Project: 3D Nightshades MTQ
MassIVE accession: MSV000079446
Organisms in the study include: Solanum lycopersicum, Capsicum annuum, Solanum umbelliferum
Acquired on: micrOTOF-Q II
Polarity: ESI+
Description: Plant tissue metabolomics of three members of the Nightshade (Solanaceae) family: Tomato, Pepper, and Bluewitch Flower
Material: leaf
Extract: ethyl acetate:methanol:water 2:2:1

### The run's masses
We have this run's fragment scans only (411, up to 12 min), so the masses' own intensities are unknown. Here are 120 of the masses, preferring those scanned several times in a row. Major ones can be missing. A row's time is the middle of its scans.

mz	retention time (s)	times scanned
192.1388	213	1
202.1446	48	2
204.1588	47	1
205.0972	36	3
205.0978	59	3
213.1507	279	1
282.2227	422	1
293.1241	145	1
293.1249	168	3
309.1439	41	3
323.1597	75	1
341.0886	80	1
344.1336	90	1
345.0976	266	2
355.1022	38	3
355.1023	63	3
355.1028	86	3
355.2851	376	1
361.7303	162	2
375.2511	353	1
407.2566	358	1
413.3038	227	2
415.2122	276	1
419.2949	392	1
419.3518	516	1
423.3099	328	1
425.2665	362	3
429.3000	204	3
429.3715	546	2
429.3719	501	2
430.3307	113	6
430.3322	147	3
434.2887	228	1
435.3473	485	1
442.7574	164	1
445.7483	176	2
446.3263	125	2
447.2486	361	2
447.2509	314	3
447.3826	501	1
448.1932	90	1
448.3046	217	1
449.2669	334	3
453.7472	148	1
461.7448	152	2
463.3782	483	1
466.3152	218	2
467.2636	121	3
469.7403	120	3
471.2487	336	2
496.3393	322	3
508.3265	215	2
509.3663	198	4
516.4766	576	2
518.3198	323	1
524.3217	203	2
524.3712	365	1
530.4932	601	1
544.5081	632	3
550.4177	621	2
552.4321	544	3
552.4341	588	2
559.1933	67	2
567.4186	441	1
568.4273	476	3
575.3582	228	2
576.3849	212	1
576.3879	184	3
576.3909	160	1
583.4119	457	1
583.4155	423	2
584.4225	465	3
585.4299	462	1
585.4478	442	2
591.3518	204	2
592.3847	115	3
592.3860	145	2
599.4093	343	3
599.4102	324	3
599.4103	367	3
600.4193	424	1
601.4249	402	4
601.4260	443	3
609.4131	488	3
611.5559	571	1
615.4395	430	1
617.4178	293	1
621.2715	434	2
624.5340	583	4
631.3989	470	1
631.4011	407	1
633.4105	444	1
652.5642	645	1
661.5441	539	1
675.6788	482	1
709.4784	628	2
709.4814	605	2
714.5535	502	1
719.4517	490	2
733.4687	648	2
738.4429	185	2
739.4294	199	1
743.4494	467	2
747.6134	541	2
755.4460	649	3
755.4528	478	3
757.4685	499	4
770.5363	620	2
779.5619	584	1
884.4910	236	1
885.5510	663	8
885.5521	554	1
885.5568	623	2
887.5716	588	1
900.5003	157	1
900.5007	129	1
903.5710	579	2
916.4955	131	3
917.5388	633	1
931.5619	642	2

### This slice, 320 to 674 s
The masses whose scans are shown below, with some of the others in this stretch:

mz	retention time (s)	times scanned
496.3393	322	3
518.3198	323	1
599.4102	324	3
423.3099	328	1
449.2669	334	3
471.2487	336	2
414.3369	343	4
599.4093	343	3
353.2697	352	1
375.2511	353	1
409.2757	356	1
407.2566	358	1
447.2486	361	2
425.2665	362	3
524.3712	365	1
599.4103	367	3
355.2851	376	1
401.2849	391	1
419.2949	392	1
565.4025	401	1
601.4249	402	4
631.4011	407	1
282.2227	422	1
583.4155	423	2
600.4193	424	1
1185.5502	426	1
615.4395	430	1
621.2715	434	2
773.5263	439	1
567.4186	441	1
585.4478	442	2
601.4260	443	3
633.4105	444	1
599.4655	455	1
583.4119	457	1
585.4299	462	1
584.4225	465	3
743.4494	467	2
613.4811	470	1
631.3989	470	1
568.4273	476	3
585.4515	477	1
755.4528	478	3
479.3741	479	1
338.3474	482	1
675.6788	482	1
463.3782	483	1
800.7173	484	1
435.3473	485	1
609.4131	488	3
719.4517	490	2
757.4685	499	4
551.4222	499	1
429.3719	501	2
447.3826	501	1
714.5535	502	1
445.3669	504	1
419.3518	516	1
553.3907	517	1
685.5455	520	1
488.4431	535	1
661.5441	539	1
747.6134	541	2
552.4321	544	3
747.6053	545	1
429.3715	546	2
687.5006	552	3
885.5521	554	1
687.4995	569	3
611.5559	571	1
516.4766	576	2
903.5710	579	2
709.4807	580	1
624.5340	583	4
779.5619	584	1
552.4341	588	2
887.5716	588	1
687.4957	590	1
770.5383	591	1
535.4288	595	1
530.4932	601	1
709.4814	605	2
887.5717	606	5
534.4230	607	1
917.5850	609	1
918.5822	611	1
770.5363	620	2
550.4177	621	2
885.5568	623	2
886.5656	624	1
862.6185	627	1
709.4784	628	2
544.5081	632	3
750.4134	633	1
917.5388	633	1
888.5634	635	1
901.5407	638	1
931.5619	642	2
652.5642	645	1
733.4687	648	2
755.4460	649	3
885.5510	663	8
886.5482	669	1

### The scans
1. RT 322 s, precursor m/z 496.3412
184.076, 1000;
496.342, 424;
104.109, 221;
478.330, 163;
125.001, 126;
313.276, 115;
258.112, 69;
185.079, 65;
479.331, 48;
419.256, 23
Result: Fragments are those of a lysophosphatidylcholine. Mass fits LPC 16:0, C24H50NO7P, as [M+H]+.
Assigned peaks: 496.342 C24H51NO7P+ precursor; 478.330 C24H49NO6P+; 313.276 C19H37O3+; 125.001 C2H6O4P+; 104.109 C5H14NO+

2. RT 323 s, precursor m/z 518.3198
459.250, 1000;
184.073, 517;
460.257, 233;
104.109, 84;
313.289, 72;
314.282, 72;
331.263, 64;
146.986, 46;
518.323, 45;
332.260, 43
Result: Elutes with scan 1, and the two masses fit one molecule, C24H50NO7P, as [M+H]+ there and [M+Na]+ here. Probably LPC 16:0, C24H50NO7P, as [M+Na]+. (p = 0.89).
Assigned peaks: 518.323 C24H50NNaO7P+ precursor; 459.250 C21H41NaO7P+; 146.986 C4H4O4P+; 104.109 C5H14NO+

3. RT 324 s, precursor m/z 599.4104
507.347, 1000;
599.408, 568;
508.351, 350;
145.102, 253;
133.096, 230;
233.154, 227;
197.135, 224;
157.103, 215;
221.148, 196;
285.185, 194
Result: Ion formula C40H55O4+; adduct and structure open. (p = 0.94). Likely class: Prenol lipids. A better scan would help confirm this.
Assigned peaks: 599.408 C40H55O4+ precursor; 507.347 C33H47O4+; 285.185 C19H25O2+; 233.154 C15H21O2+; 197.135 C15H17+; 157.103 C12H13+; 145.102 C11H13+

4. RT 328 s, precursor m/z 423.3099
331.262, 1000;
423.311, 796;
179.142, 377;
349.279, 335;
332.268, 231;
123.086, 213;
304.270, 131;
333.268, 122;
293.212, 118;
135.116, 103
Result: Likely formula C25H42O5 ([M+H]+, ion C25H43O5+). (p = 0.88).
Assigned peaks: 423.311 C25H43O5+ precursor; 349.279 C22H37O3+; 331.262 C22H35O2+; 293.212 C18H29O3+; 179.142 C12H19O+; 135.116 C10H15+

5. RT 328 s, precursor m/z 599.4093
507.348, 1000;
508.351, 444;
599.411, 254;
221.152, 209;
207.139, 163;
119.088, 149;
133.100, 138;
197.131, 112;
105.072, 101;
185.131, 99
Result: Best ion formula, uncertain: C40H55O4+. (p = 0.74). Likely class: Prenol lipids. A better scan would help confirm this.
Assigned peaks: 599.411 C40H55O4+ precursor; 507.348 C33H47O4+; 207.139 C13H19O2+; 197.131 C15H17+; 185.131 C14H17+; 119.088 C9H11+; 105.072 C8H9+

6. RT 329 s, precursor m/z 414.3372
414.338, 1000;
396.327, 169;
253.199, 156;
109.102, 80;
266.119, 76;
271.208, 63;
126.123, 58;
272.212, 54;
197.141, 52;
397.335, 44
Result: Tentatively Solasodine, CC1CCC2(NC1)OC1CC3C4CC=C5CC(O)CCC5(C)C4CCC3(C)C1C2C (C27H43NO2, [M+H]+). (p = 0.70). Likely class: Steroids and steroid derivatives.
Assigned peaks: 414.338 C27H44NO2+ precursor; 396.327 C27H42NO+; 271.208 C19H27O+; 253.199 C19H25+; 109.102 C8H13+
Ranked candidates for C27H43NO2 [M+H]+: 0.70 Solasodine, CC1CCC2(NC1)OC1CC3C4CC=C5CC(O)CCC5(C)C4CCC3(C)C1C2C; 0.04 CC1CCC2(NC1)OC1CC3C4CC=C5CC(O)CCC5(C)C4CCC3C1(C)C2C; 0.26 none of these

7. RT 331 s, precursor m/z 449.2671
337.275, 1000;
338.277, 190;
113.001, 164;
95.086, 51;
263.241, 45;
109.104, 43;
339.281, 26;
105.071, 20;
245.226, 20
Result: [M+H]+ of C22H41O7P; a weak lead is CCCCCC=CCC=CCCCCCCCC(=O)OCC(O)COP(=O)(O)OC or something close to it. (p = 0.60). Likely class: Glycerophospholipids.
Assigned peaks: 337.275 C21H37O3+; 263.241 C18H31O+; 113.001 CH6O4P+; 95.086 C7H11+

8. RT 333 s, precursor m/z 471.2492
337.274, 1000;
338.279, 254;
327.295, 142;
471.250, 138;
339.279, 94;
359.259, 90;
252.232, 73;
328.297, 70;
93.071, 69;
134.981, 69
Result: Elutes with scan 7, and the two masses fit one molecule, C22H41O7P, as [M+H]+ there and [M+Na]+ here. So this ion is probably C22H41NaO7P+.
Assigned peaks: 471.250 C22H41NaO7P+ precursor; 359.259 C21H36NaO3+; 327.295 C20H39O3+; 93.071 C7H9+
Ranked candidates for C22H41O7P [M+Na]+: 0.48 CCCCCC=CCC=CCCCCCCCC(=O)OCC(O)COP(=O)(O)OC; 0.06 CCCCCC=CCC=CCCCCCCCC(=O)OC(CO)COP(=O)(O)OC (in silico); 0.46 none of these

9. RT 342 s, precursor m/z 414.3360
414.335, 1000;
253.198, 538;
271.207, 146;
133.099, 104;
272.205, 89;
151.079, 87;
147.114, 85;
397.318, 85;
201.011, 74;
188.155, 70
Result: Likely formula C27H43NO2 ([M+H]+, ion C27H44NO2+). (p = 0.79). Likely class: Steroids and steroid derivatives.
Assigned peaks: 414.335 C27H44NO2+ precursor; 272.205 C18H26NO+; 271.207 C19H27O+; 253.198 C19H25+
Ranked candidates: 0.17 Solasodine, CC1CCC2(NC1)OC1CC3C4CC=C5CC(O)CCC5(C)C4CCC3(C)C1C2C as [M+H]+; 0.11 CC1CCC2(OC1)OC1CC3C4CC=C5CC(N)CCC5(C)C4CCC3(C)C1C2C as [M+H]+; 0.08 Spirosta-3,5-diene, CC1CCC2(OC1)OC1CC3C4CC=C5C=CCCC5(C)C4CCC3(C)C1C2C as [M+NH4]+; 0.64 none of these

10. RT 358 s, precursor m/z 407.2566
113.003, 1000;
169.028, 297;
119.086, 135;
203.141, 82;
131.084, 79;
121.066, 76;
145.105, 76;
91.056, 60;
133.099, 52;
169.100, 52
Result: Ion formula C20H40O6P+; adduct and structure open. This ion alone may not settle the call. Much of the strong signal is not assigned to this ion.

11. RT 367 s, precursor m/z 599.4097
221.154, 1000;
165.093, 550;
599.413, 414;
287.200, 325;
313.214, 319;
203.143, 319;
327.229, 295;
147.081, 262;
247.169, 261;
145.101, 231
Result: Best ion formula, uncertain: C40H55O4+. (p = 0.76). Likely class: Prenol lipids.
Assigned peaks: 599.413 C40H55O4+ precursor; 313.214 C21H29O2+; 287.200 C19H27O2+; 247.169 C16H23O2+; 221.154 C14H21O2+; 203.143 C14H19O+; 165.093 C10H13O2+; 147.081 C10H11O+; 145.101 C11H13+

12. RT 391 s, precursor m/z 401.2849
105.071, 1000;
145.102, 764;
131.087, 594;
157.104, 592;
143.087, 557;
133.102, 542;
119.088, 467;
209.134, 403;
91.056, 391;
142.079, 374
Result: Formula candidates: C21H41N2O3S+ 0.20.

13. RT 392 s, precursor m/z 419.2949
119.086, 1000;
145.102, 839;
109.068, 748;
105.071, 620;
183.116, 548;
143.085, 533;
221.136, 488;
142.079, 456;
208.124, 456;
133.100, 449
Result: Best ion formula, uncertain: C29H39O2+. (p = 0.64).
Assigned peaks: 183.116 C14H15+; 145.102 C11H13+; 143.085 C11H11+; 119.086 C9H11+; 105.071 C8H9+

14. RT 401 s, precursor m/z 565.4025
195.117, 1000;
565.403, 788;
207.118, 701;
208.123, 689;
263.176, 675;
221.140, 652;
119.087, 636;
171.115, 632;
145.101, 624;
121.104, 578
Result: Best ion formula, uncertain: C40H53O2+. (p = 0.56). Likely class: Prenol lipids.
Assigned peaks: 565.403 C40H53O2+ precursor; 207.118 C16H15+; 195.117 C15H15+; 145.101 C11H13+; 119.087 C9H11+

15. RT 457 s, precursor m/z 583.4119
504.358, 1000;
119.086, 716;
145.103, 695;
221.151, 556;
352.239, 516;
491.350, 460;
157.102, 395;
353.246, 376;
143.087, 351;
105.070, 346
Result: Likely formula C40H54O3 ([M+H]+, ion C40H55O3+). (p = 0.89). Likely class: Prenol lipids.
Assigned peaks: 491.350 C33H47O3+; 353.246 C24H33O2+; 157.102 C12H13+; 145.103 C11H13+; 143.087 C11H11+; 119.086 C9H11+; 105.070 C8H9+
Ranked candidates for C40H54O3 [M+H]+: 0.14 Cyclodiadinoxanthin, CC(C#CC1=C(C)CC(O)CC1(C)C)=CC=CC(C)=CC=CC=C(C)C=CC=C(C)C=CC12OC(CC1(C)C)CC2(C)O; 0.10 7,8-Didehydrodeepoxysalmoxanthin/ Gobiusxanthin, CC(C#CC1=C(C)CC(O)CC1(C)C)=CC=CC(C)=CC=CC=C(C)C=CC=C(C)C=CC1(O)C(C)=CC(O)CC1(C)C; 0.06 fritschiellaxanthin, CC(C=CC=C(C)C=CC1=C(C)C(=O)C(O)CC1(C)C)=CC=CC=C(C)C=CC=C(C)C=CC1C(C)=CC(O)CC1(C)C; 0.70 none of these

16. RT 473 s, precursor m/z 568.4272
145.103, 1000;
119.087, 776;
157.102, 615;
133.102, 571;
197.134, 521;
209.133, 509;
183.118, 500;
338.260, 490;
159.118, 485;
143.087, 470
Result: Formula candidates: C32H58NO7+ 0.08.

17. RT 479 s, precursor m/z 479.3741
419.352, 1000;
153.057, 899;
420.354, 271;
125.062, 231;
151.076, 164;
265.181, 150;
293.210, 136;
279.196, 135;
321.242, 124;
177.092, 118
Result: Best ion formula, uncertain: C29H51O5+. (p = 0.54).
Assigned peaks: 419.352 C27H47O3+; 321.242 C20H33O3+; 293.210 C18H29O3+; 279.196 C17H27O3+; 265.181 C16H25O3+; 177.092 C11H13O2+; 153.057 C8H9O3+; 151.076 C9H11O2+; 125.062 C7H9O2+

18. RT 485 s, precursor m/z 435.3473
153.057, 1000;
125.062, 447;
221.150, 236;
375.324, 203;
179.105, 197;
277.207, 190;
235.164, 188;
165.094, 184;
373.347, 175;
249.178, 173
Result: Best ion formula, uncertain: C27H47O4+. (p = 0.74).
Assigned peaks: 375.324 C25H43O2+; 373.347 C26H45O+; 165.094 C10H13O2+; 153.057 C8H9O3+; 125.062 C7H9O2+

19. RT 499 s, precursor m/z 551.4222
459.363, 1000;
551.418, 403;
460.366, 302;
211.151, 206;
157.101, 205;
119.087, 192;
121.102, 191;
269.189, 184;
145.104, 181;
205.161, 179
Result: Low-mass fragments fit 119.087 C9H11+. Formula candidates: C35H55N2O3+ 0.31.

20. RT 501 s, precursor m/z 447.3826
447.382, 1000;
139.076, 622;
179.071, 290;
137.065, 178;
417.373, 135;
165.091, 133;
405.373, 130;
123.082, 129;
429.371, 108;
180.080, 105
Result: Best ion formula, uncertain: C29H51O3+. (p = 0.69).
Assigned peaks: 447.382 C29H51O3+ precursor; 429.371 C29H49O2+; 417.373 C28H49O2+; 405.373 C27H49O2+; 179.071 C10H11O3+; 165.091 C10H13O2+; 139.076 C8H11O2+; 123.082 C8H11O+

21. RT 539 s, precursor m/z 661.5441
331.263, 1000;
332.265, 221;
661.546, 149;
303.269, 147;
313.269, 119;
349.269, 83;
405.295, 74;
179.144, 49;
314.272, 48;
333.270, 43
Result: Best ion formula, uncertain: C41H73O6+. (p = 0.50).
Assigned peaks: 661.546 C41H73O6+ precursor; 331.263 C22H35O2+; 303.269 C21H35O+; 179.144 C12H19O+

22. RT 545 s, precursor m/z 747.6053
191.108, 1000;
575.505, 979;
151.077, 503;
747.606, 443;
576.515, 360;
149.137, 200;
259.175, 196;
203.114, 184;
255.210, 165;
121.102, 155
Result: Unassigned.

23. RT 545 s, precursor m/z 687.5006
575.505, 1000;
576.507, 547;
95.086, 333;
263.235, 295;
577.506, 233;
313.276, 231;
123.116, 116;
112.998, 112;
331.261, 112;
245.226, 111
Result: [M+H]+ of C38H71O8P; a weak lead is CCCCCC=CCC=CCCCCCCCC(=O)OC(COC(=O)CCCCCCCCCCCCCCC)COP(=O)(O)OC or something close to it. (p = 0.60). Likely class: Glycerophospholipids.
Assigned peaks: 313.276 C19H37O3+; 245.226 C18H29+; 123.116 C9H15+; 95.086 C7H11+

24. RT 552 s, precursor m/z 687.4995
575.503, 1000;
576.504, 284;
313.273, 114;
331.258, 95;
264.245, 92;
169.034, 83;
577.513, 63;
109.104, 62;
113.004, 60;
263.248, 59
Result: [M+H]+ of C38H71O8P; a weak lead is CCCCCC=CCC=CCCCCCCCC(=O)OC(COC(=O)CCCCCCCCCCCCCCC)COP(=O)(O)OC or something close to it. (p = 0.58). Likely class: Glycerophospholipids.
Assigned peaks: 313.273 C19H37O3+

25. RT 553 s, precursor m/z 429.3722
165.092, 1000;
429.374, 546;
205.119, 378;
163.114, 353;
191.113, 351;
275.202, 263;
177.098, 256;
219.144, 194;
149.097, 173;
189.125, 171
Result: Ion formula C29H49O2+; adduct and structure open.

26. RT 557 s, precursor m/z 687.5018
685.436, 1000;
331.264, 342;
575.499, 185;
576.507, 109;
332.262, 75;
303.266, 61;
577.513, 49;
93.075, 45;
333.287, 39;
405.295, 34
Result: Best ion formula, uncertain: C38H72O8P+. A better scan would help confirm this.

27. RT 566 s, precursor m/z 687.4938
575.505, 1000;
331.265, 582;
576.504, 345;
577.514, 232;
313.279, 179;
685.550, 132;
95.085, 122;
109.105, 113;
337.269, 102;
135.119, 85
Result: [M+H]+ of C38H71O8P; a weak lead is CCCCCC=CCC=CCCCCCCCC(=O)OC(COC(=O)CCCCCCCCCCCCCCC)COP(=O)(O)OC or something close to it. (p = 0.56). Likely class: Glycerophospholipids.
Assigned peaks: 331.265 C22H35O2+; 135.119 C10H15+; 95.085 C7H11+

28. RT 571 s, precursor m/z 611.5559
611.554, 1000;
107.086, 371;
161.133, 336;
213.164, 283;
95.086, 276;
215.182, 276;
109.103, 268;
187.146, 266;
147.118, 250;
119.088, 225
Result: Low-mass fragments fit 109.103 C8H13+.

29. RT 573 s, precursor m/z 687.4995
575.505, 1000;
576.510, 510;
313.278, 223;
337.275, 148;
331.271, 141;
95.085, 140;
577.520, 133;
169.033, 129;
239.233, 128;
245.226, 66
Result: [M+H]+ of C38H71O8P; a weak lead is CCCCCC=CCC=CCCCCCCCC(=O)OC(COC(=O)CCCCCCCCCCCCCCC)COP(=O)(O)OC or something close to it. (p = 0.59). Likely class: Glycerophospholipids.
Assigned peaks: 337.275 C21H37O3+; 313.278 C19H37O3+; 245.226 C18H29+; 95.085 C7H11+

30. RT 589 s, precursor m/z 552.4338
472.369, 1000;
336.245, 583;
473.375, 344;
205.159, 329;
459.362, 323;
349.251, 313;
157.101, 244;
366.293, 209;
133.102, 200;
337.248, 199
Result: No annotation.

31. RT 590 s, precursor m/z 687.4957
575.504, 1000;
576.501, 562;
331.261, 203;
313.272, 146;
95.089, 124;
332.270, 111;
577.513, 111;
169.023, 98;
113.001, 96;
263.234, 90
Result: Likely formula C38H71O8P ([M+H]+, ion C38H72O8P+). (p = 0.89). Likely class: Glycerophospholipids.
Assigned peaks: 113.001 CH6O4P+

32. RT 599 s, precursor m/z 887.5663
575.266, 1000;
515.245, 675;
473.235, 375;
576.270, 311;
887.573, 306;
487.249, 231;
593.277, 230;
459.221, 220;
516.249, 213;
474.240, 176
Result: Best ion formula, uncertain: C55H75N4O6+. (p = 0.68).
Assigned peaks: 887.573 C55H75N4O6+ precursor; 593.277 C35H37N4O5+; 575.266 C35H35N4O4+

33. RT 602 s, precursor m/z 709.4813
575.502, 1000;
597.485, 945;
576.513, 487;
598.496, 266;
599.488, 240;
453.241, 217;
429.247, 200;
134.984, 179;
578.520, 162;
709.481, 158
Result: [M+Na]+ of C38H71O8P; a weak lead is CCCCCC=CCC=CCCCCCCCC(=O)OC(COC(=O)CCCCCCCCCCCCCCC)COP(=O)(O)OC or something close to it. (p = 0.65). Likely class: Glycerophospholipids.
Assigned peaks: 709.481 C38H71NaO8P+ precursor; 453.241 C22H39NaO6P+

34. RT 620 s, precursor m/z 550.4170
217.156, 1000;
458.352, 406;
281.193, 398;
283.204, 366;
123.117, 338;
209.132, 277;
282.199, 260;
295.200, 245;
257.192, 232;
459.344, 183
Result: Not annotated.

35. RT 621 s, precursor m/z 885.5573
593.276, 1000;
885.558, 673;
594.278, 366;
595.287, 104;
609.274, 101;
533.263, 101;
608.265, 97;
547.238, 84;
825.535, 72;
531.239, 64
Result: Best ion formula, uncertain: C55H73N4O6+. (p = 0.52). Likely class: Tetrapyrroles and derivatives.
Assigned peaks: 885.558 C55H73N4O6+ precursor; 825.535 C53H69N4O4+; 609.274 C35H37N4O6+; 593.276 C35H37N4O5+; 547.238 C33H31N4O4+; 531.239 C33H31N4O3+

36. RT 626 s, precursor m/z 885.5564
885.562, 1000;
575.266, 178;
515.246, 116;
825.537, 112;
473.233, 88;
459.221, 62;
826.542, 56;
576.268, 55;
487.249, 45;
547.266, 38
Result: Best ion formula, uncertain: C55H73N4O6+. (p = 0.53).
Assigned peaks: 885.562 C55H73N4O6+ precursor; 825.537 C53H69N4O4+; 575.266 C35H35N4O4+; 547.266 C35H35N2O4+

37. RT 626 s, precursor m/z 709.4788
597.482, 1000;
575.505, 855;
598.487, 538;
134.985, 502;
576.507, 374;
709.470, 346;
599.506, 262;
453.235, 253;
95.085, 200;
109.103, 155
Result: [M+Na]+ of C38H71O8P; probably CCCCCC=CCC=CCCCCCCCC(=O)OC(COC(=O)CCCCCCCCCCCCCCC)COP(=O)(O)OC or a near isomer. (p = 0.80).
Assigned peaks: 599.506 C37H68NaO4+; 134.985 C3H4O4P+; 109.103 C8H13+
Ranked candidates for C38H71O8P [M+Na]+: 0.18 CCCCCC=CCC=CCCCCCCCC(=O)OC(COC(=O)CCCCCCCCCCCCCCC)COP(=O)(O)OC; 0.12 CCCCC=CCC=CCCCCCCCC(=O)OC(COC(=O)CCCCCCCCCCCCCCCC)COP(=O)(O)OC; 0.07 CCCCCCC=CCC=CCCCCCCCC(=O)OC(COC(=O)CCCCCCCCCCCCCC)COP(=O)(O)OC; 0.06 CCCCCCC=CCC=CCCCCCCCCCC(=O)OC(COC(=O)CCCCCCCCCCCC)COP(=O)(O)OC; 0.06 CCCCCC=CCC=CCCCCCCCCCC(=O)OC(COC(=O)CCCCCCCCCCCCC)COP(=O)(O)OC; 0.51 none of these

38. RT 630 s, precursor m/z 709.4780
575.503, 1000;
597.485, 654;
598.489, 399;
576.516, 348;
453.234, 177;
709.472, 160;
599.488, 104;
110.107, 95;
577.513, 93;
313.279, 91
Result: [M+Na]+ of C38H71O8P; probably CCCCCC=CCC=CCCCCCCCC(=O)OC(COC(=O)CCCCCCCCCCCCCCC)COP(=O)(O)OC or a near isomer. (p = 0.74).
Assigned peaks: 313.279 C19H37O3+
Ranked candidates for C38H71O8P [M+Na]+: 0.31 CCCCCC=CCC=CCCCCCCCC(=O)OC(COC(=O)CCCCCCCCCCCCCCC)COP(=O)(O)OC; 0.08 CCCC=CCC=CCCCCCCCC(=O)OC(COC(=O)CCCCCCCCCCCCCCCCC)COP(=O)(O)OC; 0.08 CCCCCC=CCC=CCCCCCCCCCC(=O)OC(COC(=O)CCCCCCCCCCCCC)COP(=O)(O)OC; 0.06 CCCCCC=CCC=CCCCCCCCCCCCC(=O)OC(COC(=O)CCCCCCCCCCC)COP(=O)(O)OC; 0.06 CCCCCCC=CCC=CCCCCCCCC(=O)OC(COC(=O)CCCCCCCCCCCCCC)COP(=O)(O)OC; 0.41 none of these

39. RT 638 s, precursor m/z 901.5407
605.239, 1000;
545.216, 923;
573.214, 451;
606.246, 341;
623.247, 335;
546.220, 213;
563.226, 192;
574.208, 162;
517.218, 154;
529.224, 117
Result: Best ion formula, uncertain: C55H73N4O7+. (p = 0.64).
Assigned peaks: 623.247 C35H35N4O7+; 606.246 C37H36NO7+; 573.214 C34H29N4O5+; 517.218 C33H29N2O4+
Ranked candidates for C55H72N4O7 [M+H]+: 0.43 C=Cc1c(C)c2cc3nc(c4c5[nH]c(cc6nc(cc1[nH]2)C(C=O)=C6CC)c(C)c5C(=O)C4(O)C(=O)OC)C(CCC(=O)OCC=C(C)CCCC(C)CCCC(C)CCCC(C)C)C3C; 0.57 none of these

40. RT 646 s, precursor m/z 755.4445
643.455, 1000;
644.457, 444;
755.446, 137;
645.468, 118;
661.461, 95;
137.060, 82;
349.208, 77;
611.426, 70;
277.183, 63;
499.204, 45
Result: Unassigned.

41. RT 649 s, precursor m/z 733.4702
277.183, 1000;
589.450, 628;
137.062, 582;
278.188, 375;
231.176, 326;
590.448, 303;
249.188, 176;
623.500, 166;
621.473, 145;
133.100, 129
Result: Best ion formula, uncertain: C40H71NaO8P+. A better scan would help confirm this. (p = 0.62).
Assigned peaks: 277.183 C17H25O3+; 249.188 C16H25O2+; 137.062 C8H9O2+
Ranked candidates for C40H71O8P [M+Na]+: 0.25 CCCCCC=CCC=CCCCCCCCC(=O)OCC(COP(=O)(O)OC)OC(=O)CCCCCCCC=CCC=CCCCCC; 0.11 CCC=CCC=CCC=CCCCCCCCCCC(=O)OC(COC(=O)CCCCCCCC=CCCCCCC)COP(=O)(O)OC; 0.04 CCC=CCC=CCC=CCC=CCCCCCCCCC(=O)OC(COC(=O)CCCCCCCCCCCCC)COP(=O)(O)OC; 0.03 CCCCC=CCC=CCCCCCCCC(=O)OCC(COP(=O)(O)OC)OC(=O)CCCCCCCC=CCC=CCCCCCC; 0.57 none of these

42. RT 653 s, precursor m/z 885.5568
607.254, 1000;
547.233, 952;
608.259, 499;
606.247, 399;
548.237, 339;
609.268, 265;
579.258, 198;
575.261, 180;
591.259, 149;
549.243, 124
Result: Likely formula C55H72N4O6 ([M+H]+, ion C55H73N4O6+). (p = 0.88). Likely class: Tetrapyrroles and derivatives.
Assigned peaks: 609.268 C35H37N4O6+; 607.254 C35H35N4O6+; 575.261 C36H35N2O5+; 547.233 C33H31N4O4+

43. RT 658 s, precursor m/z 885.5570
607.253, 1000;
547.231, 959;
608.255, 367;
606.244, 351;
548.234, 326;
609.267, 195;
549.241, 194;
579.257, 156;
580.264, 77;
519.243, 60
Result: Likely formula C55H72N4O6 ([M+H]+, ion C55H73N4O6+). (p = 0.89). Likely class: Tetrapyrroles and derivatives.
Assigned peaks: 607.253 C35H35N4O6+; 579.257 C35H35N2O6+; 549.241 C34H33N2O5+; 547.231 C34H31N2O5+; 519.243 C32H31N4O3+

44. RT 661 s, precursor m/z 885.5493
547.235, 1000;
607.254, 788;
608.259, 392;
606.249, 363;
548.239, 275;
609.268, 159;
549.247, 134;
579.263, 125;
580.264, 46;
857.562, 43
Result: Likely formula C55H72N4O6 ([M+H]+, ion C55H73N4O6+). (p = 0.89). Likely class: Tetrapyrroles and derivatives.
Assigned peaks: 857.562 C54H73N4O5+; 609.268 C35H37N4O6+; 607.254 C35H35N4O6+; 579.263 C34H35N4O5+; 547.235 C33H31N4O4+

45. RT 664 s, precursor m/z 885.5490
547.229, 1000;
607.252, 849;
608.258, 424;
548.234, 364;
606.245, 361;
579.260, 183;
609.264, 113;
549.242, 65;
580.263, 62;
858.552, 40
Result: Likely formula C55H72N4O6 ([M+H]+, ion C55H73N4O6+). (p = 0.89). Likely class: Tetrapyrroles and derivatives.
Assigned peaks: 607.252 C35H35N4O6+; 579.260 C34H35N4O5+; 549.242 C34H33N2O5+; 547.229 C34H31N2O5+

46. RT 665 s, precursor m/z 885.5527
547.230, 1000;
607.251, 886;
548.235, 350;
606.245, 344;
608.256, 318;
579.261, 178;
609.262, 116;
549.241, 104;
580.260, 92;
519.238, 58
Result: Likely formula C55H72N4O6 ([M+H]+, ion C55H73N4O6+). (p = 0.89). Likely class: Tetrapyrroles and derivatives.
Assigned peaks: 579.261 C34H35N4O5+; 549.241 C34H33N2O5+; 547.230 C34H31N2O5+; 519.238 C32H31N4O3+

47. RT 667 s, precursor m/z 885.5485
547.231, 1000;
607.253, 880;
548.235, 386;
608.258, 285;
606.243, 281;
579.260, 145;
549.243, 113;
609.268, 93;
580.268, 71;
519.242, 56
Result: Likely formula C55H72N4O6 ([M+H]+, ion C55H73N4O6+). (p = 0.89). Likely class: Tetrapyrroles and derivatives.
Assigned peaks: 609.268 C35H37N4O6+; 607.253 C35H35N4O6+; 580.268 C36H38NO6+; 579.260 C34H35N4O5+; 549.243 C34H33N2O5+; 519.242 C32H31N4O3+

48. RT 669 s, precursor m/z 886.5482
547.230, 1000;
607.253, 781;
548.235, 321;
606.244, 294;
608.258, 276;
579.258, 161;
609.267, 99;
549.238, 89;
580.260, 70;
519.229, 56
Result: Best ion formula, uncertain: C55H73N4O6+. The selected precursor is its M+1 isotope peak. (p = 0.66)

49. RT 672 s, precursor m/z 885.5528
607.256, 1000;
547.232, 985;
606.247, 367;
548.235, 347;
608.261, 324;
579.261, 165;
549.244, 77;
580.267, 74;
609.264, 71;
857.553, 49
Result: Likely formula C55H72N4O6 ([M+H]+, ion C55H73N4O6+). (p = 0.90). Likely class: Tetrapyrroles and derivatives.
Assigned peaks: 607.256 C35H35N4O6+; 579.261 C34H35N4O5+; 549.244 C34H33N2O5+

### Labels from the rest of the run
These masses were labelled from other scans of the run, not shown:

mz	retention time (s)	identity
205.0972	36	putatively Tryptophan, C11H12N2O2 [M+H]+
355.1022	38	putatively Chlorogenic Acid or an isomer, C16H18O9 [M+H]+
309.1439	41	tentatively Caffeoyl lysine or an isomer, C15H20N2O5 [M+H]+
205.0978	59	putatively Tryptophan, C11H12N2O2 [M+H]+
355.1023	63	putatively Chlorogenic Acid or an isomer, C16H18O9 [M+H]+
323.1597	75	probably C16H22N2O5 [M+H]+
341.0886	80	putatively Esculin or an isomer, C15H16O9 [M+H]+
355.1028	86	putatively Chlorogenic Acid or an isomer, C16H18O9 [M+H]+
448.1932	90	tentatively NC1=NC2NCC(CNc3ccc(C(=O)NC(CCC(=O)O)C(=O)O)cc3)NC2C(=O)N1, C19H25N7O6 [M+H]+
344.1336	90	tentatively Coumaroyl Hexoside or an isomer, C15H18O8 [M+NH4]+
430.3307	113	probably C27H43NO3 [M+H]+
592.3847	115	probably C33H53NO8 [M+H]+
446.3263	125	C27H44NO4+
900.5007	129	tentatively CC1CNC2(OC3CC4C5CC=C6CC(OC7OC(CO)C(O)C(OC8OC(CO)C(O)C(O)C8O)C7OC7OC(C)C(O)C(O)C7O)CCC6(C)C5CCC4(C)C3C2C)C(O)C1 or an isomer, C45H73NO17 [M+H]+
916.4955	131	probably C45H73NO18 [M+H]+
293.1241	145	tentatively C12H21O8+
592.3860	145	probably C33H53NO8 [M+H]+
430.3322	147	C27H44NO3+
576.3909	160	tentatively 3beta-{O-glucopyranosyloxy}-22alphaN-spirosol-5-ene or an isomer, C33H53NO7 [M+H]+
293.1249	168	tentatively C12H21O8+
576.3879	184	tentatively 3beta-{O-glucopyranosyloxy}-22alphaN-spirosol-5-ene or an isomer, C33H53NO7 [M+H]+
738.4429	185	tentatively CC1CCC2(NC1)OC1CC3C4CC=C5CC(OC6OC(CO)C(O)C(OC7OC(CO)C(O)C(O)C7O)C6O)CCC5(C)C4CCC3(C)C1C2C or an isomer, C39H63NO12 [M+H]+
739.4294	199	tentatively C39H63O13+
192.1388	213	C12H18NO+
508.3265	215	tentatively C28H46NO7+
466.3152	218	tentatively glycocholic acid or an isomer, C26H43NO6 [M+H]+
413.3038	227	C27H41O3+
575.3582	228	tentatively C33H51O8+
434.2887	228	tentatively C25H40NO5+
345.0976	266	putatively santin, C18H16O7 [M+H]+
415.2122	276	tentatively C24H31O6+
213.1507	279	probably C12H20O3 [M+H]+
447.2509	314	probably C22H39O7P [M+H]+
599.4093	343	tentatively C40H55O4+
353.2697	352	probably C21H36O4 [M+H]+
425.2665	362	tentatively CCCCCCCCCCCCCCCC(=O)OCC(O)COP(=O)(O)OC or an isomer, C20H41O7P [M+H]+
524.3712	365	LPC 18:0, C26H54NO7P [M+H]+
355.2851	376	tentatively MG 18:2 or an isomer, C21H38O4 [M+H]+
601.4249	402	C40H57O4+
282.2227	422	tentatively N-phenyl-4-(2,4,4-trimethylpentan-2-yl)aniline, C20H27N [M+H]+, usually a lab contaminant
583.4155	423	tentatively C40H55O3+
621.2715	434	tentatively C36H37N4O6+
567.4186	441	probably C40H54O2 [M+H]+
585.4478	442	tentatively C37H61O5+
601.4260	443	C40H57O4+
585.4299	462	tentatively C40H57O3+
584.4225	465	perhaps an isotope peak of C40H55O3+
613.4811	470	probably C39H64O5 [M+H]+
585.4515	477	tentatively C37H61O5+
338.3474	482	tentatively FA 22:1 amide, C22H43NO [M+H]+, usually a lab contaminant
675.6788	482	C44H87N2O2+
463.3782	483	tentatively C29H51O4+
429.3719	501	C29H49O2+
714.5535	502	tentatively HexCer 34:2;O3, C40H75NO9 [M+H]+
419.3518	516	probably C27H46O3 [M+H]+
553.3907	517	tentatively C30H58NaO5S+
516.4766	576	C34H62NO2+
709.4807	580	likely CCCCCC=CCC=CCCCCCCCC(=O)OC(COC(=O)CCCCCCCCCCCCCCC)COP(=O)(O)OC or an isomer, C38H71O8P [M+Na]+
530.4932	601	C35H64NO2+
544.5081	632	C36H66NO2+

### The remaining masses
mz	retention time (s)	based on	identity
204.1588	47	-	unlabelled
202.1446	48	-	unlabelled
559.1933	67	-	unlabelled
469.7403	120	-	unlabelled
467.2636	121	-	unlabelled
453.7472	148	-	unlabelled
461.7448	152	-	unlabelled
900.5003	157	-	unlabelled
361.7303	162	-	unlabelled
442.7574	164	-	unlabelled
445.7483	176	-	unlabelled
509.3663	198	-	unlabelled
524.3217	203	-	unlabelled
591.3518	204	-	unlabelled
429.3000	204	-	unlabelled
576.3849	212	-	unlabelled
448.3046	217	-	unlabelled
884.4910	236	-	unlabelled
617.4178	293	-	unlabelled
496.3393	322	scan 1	LPC 16:0, C24H50NO7P [M+H]+
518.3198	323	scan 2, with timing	probably [M+Na]+ of the molecule that gives 496.3393 (LPC 16:0)
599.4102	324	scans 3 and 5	probably C40H55O4+
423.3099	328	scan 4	probably C25H42O5 [M+H]+
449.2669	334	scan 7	tentatively CCCCCC=CCC=CCCCCCCCC(=O)OCC(O)COP(=O)(O)OC or an isomer, C22H41O7P [M+H]+
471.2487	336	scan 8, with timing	probably [M+Na]+ of the molecule that gives 449.2669 (tentatively CCCCCC=CCC=CCCCCCCCC(=O)OCC(O)COP(=O)(O)OC or an isomer)
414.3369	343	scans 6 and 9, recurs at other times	tentatively Solasodine, C27H43NO2 [M+H]+ (perhaps background, or a peak's tail)
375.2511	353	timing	probably [M+Na]+ of the molecule that gives 353.2697 (C21H36O4)
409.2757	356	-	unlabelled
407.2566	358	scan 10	probably C20H40O6P+ (the spectrum may be mixed)
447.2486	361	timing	probably [M+Na]+ of the molecule that gives 425.2665 (tentatively CCCCCCCCCCCCCCCC(=O)OCC(O)COP(=O)(O)OC or an isomer)
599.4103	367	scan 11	tentatively C40H55O4+
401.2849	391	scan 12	unlabelled
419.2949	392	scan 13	tentatively C29H39O2+
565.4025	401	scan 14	tentatively C40H53O2+
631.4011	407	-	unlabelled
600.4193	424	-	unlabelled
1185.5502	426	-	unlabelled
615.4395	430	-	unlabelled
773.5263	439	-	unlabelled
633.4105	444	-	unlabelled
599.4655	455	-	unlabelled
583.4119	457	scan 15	probably C40H54O3 [M+H]+
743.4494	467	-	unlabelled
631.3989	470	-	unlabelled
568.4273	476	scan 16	unlabelled
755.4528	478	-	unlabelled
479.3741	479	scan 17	tentatively C29H51O5+
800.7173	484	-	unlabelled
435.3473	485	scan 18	tentatively C27H47O4+
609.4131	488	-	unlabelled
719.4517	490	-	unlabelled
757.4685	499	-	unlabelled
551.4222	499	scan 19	unlabelled
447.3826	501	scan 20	tentatively C29H51O3+
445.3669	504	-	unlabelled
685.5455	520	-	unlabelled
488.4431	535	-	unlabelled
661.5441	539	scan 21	tentatively C41H73O6+
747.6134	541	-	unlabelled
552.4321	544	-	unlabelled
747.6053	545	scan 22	unlabelled
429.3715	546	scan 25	probably C29H49O2+
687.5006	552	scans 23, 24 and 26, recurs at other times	tentatively CCCCCC=CCC=CCCCCCCCC(=O)OC(COC(=O)CCCCCCCCCCCCCCC)COP(=O)(O)OC or an isomer, C38H71O8P [M+H]+ (perhaps background, or a peak's tail)
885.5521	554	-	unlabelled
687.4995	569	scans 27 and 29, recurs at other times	tentatively CCCCCC=CCC=CCCCCCCCC(=O)OC(COC(=O)CCCCCCCCCCCCCCC)COP(=O)(O)OC or an isomer, C38H71O8P [M+H]+ (perhaps background, or a peak's tail)
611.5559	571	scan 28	unlabelled
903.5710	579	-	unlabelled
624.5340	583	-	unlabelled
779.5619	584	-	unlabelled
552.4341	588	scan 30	unlabelled
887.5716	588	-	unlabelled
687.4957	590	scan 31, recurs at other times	probably C38H71O8P [M+H]+ (perhaps background, or a peak's tail)
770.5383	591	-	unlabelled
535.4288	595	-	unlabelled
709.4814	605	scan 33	tentatively CCCCCC=CCC=CCCCCCCCC(=O)OC(COC(=O)CCCCCCCCCCCCCCC)COP(=O)(O)OC or an isomer, C38H71O8P [M+Na]+
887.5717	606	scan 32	tentatively C55H75N4O6+
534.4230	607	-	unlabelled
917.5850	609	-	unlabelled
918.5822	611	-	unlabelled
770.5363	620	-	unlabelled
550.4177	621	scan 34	unlabelled
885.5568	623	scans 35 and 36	tentatively C55H73N4O6+
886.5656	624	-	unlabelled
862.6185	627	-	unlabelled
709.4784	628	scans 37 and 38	likely CCCCCC=CCC=CCCCCCCCC(=O)OC(COC(=O)CCCCCCCCCCCCCCC)COP(=O)(O)OC or an isomer, C38H71O8P [M+Na]+
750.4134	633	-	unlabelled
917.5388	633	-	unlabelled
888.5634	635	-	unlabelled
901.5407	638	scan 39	tentatively C55H73N4O7+
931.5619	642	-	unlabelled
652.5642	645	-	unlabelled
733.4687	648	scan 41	tentatively C40H71NaO8P+
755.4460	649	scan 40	unlabelled
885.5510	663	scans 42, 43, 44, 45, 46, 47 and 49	probably C55H72N4O6 [M+H]+
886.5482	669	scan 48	perhaps an isotope peak of C55H73N4O6+

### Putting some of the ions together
- At 322 s, 2 masses probably come from one molecule, LPC 16:0 (C24H50NO7P): 496.3393 [M+H]+ and 518.3198 [M+Na]+.
- At 334 s, 2 masses probably come from one molecule, tentatively CCCCCC=CCC=CCCCCCCCC(=O)OCC(O)COP(=O)(O)OC or an isomer (C22H41O7P): 449.2669 [M+H]+ and 471.2487 [M+Na]+.
- At 352 s, 2 masses probably come from one molecule, C21H36O4: 353.2697 [M+H]+ and 375.2511 [M+Na]+.
- At 362 s, 2 masses probably come from one molecule, tentatively CCCCCCCCCCCCCCCC(=O)OCC(O)COP(=O)(O)OC or an isomer (C20H41O7P): 425.2665 [M+H]+ and 447.2486 [M+Na]+.